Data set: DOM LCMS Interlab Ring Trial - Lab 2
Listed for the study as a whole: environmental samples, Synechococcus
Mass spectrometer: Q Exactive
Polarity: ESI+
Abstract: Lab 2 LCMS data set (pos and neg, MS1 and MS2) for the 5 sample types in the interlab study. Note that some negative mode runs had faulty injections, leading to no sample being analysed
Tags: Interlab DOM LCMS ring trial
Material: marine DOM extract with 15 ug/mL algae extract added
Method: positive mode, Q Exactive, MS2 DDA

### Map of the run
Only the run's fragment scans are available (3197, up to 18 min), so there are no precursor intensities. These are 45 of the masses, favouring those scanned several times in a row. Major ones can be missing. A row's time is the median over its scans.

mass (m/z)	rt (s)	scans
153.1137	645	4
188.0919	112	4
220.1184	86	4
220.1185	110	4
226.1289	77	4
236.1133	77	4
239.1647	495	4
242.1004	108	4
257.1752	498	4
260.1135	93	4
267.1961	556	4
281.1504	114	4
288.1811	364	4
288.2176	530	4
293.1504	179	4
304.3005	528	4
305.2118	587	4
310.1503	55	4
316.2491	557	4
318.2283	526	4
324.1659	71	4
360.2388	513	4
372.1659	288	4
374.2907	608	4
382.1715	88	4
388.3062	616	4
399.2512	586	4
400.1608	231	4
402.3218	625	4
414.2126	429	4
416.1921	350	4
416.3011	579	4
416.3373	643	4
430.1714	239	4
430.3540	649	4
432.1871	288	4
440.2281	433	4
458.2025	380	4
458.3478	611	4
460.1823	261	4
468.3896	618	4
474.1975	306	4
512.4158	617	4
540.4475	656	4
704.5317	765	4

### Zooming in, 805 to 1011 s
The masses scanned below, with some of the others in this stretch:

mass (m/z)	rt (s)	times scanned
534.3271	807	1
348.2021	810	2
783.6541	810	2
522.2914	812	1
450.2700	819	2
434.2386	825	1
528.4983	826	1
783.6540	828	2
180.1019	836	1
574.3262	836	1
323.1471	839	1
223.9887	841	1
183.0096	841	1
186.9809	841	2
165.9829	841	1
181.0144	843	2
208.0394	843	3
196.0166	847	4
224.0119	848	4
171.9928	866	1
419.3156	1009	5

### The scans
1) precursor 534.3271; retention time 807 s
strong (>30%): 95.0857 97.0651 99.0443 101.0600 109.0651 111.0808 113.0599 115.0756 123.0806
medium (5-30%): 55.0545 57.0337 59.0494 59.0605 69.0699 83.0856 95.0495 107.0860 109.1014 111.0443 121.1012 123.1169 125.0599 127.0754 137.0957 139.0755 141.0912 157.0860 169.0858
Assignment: Tentative formulas, best first: C26H48NO10+ 0.67. If right, neutral C26H44O10, [M+NH4]+. Under C26H48NO10+: peaks explained: 169.0858 C9H13O3+, 157.0860 C8H13O3+, 141.0912 C8H13O2+, 139.0755 C8H11O2+, 137.0957 C9H13O+, 127.0754 C7H11O2+, 125.0599 C7H9O2+, 123.1169 C9H15+, 115.0756 C6H11O2+, 113.0599 C6H9O2+, 111.0808 C7H11O+, 111.0443 C6H7O2+, 109.1014 C8H13+, 109.0651 C7H9O+, 107.0860 C8H11+, 101.0600 C5H9O2+, 99.0443 C5H7O2+, 97.0651 C6H9O+, 95.0857 C7H11+, 95.0495 C6H7O+, 83.0856 C6H11+, 69.0699 C5H9+, 59.0494 C3H7O+, 57.0337 C3H5O+, 55.0545 C4H7+.

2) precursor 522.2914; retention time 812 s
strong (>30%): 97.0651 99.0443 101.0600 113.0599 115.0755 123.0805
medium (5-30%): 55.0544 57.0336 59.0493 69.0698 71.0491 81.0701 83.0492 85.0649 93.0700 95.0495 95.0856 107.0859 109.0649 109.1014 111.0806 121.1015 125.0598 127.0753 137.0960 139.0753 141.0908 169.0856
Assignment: Tentative formulas, best first: C24H44NO11+ 0.88; C28H44NO6S+ 0.10. If right, neutral C24H40O11, [M+NH4]+. Under C24H44NO11+: peaks explained: 169.0856 C9H13O3+, 141.0908 C8H13O2+, 139.0753 C8H11O2+, 137.0960 C9H13O+, 127.0753 C7H11O2+, 125.0598 C7H9O2+, 115.0755 C6H11O2+, 113.0599 C6H9O2+, 111.0806 C7H11O+, 109.1014 C8H13+, 109.0649 C7H9O+, 107.0859 C8H11+, 101.0600 C5H9O2+, 99.0443 C5H7O2+, 97.0651 C6H9O+, 95.0856 C7H11+, 95.0495 C6H7O+, 93.0700 C7H9+, 85.0649 C5H9O+, 83.0492 C5H7O+, 81.0701 C6H9+, 71.0491 C4H7O+, 69.0698 C5H9+, 59.0493 C3H7O+, 57.0336 C3H5O+, 55.0544 C4H7+.

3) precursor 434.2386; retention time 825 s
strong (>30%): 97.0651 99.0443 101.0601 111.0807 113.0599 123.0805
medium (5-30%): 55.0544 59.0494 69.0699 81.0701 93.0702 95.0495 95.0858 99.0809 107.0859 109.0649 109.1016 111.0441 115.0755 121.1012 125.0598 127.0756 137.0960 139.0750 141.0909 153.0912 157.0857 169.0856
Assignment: Tentative composition C20H36NO9+. Confidence 0.62.
Annotated peaks: 55.0544 C4H7+ | 59.0494 C3H7O+ | 69.0699 C5H9+ | 81.0701 C6H9+ | 93.0702 C7H9+ | 95.0495 C6H7O+ | 95.0858 C7H11+ | 97.0651 C6H9O+ | 99.0443 C5H7O2+ | 99.0809 C6H11O+ | 101.0601 C5H9O2+ | 107.0859 C8H11+ | 109.0649 C7H9O+ | 109.1016 C8H13+ | 111.0441 C6H7O2+ | 111.0807 C7H11O+ | 113.0599 C6H9O2+ | 115.0755 C6H11O2+ | 125.0598 C7H9O2+ | 127.0756 C7H11O2+ | 137.0960 C9H13O+ | 139.0750 C8H11O2+ | 141.0909 C8H13O2+ | 153.0912 C9H13O2+ | 157.0857 C8H13O3+ | 169.0856 C9H13O3+

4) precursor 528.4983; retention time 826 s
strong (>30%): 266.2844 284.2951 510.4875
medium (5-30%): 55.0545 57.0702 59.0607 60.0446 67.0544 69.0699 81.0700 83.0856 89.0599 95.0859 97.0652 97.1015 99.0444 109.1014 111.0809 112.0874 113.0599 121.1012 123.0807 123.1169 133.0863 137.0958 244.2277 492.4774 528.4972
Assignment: Ion C32H66NO4+, likely [M+H]+ of C32H65NO4; structure open. Confidence 0.99.
Annotated peaks: 55.0545 C4H7+ | 57.0702 C4H9+ | 60.0446 C2H6NO+ | 67.0544 C5H7+ | 69.0699 C5H9+ | 81.0700 C6H9+ | 83.0856 C6H11+ | 95.0859 C7H11+ | 97.0652 C6H9O+ | 97.1015 C7H13+ | 99.0444 C5H7O2+ | 109.1014 C8H13+ | 111.0809 C7H11O+ | 113.0599 C6H9O2+ | 123.1169 C9H15+ | 137.0958 C9H13O+ | 244.2277 C14H30NO2+ | 266.2844 C18H36N+ | 284.2951 C18H38NO+ | 492.4774 C32H62NO2+ loss of 2 H2O | 510.4875 C32H64NO3+ loss of H2O | 528.4972 C32H66NO4+ (precursor)

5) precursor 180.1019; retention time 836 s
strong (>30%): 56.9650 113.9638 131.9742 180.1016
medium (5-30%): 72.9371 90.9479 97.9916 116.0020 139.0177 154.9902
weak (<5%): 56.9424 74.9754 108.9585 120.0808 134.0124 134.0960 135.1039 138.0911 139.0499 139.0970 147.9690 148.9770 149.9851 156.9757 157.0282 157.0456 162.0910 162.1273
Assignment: Tentative composition C10H14NO2+. Much of the strong signal is not assigned to this ion.

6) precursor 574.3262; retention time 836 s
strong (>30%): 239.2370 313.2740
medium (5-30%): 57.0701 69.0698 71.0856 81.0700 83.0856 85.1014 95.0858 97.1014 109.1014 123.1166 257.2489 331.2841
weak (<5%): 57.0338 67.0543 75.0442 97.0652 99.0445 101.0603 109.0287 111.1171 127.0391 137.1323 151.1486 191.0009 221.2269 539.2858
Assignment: Tentatively the lipid SQMG 16:0 (C25H48O11S, [M+NH4]+). Confidence 0.58.
Annotated peaks: 57.0701 C4H9+ | 67.0543 C5H7+ | 69.0698 C5H9+ | 71.0856 C5H11+ | 81.0700 C6H9+ | 83.0856 C6H11+ | 85.1014 C6H13+ | 95.0858 C7H11+ | 97.1014 C7H13+ | 109.1014 C8H13+ | 123.1166 C9H15+ | 239.2370 C16H31O+ | 257.2489 C16H33O2+ | 313.2740 C19H37O3+ | 331.2841 C19H39O4+

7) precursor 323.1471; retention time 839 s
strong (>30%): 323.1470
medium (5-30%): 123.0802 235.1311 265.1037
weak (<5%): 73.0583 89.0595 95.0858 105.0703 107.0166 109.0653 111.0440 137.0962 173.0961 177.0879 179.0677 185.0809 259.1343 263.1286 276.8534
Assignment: Tentative composition C15H24NaO6+. Confidence 0.78.
Annotated peaks: 89.0595 C4H9O2+ | 95.0858 C7H11+ | 105.0703 C8H9+ | 109.0653 C7H9O+ | 111.0440 C6H7O2+ | 137.0962 C9H13O+ | 173.0961 C12H13O+ | 177.0879 C9H14NaO2+ | 179.0677 C8H12NaO3+ | 185.0809 C9H13O4+ | 235.1311 C12H20NaO3+ loss of C3H4O3 | 263.1286 C15H19O4+ | 265.1037 C12H18NaO5+ loss of C3H6O | 323.1470 C15H24NaO6+ (precursor)

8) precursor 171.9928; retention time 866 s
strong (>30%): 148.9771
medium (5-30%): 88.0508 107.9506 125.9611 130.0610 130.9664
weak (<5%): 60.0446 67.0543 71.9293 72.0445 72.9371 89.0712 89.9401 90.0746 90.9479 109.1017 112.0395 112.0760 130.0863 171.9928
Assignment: Likely inorganic or metal-containing ion. Confidence 0.80.

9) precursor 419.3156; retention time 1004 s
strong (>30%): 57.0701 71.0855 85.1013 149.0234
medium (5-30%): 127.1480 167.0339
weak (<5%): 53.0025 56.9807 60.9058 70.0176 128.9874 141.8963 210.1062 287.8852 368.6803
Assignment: Ion C26H43O4+, likely [M+H]+ of C26H42O4; structure open. Confidence 0.97. Class: Benzene and substituted derivatives.
Annotated peaks: 57.0701 C4H9+ | 71.0855 C5H11+ | 85.1013 C6H13+ | 127.1480 C9H19+ | 149.0234 C8H5O3+ | 167.0339 C8H7O4+

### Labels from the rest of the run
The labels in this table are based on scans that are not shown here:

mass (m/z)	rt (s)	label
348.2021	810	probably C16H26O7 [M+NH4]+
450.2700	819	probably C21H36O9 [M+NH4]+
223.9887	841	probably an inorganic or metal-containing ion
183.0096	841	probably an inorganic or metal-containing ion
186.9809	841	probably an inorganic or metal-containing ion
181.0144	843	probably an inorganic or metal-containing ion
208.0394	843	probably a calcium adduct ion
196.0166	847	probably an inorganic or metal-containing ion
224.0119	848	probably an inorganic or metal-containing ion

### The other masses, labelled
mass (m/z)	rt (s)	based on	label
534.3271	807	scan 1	unknown
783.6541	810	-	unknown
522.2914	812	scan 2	unknown
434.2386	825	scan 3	tentatively C20H36NO9+
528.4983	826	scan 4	probably C32H65NO4 [M+H]+
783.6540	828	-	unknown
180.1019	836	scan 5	tentatively C10H14NO2+ (the spectrum may be mixed)
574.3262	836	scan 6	tentatively SQMG 16:0, C25H48O11S [M+NH4]+
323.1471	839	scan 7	tentatively C15H24NaO6+
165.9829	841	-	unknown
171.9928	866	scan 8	probably an inorganic or metal-containing ion
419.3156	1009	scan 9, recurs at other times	probably C26H42O4 [M+H]+ (perhaps background, or a peak's tail)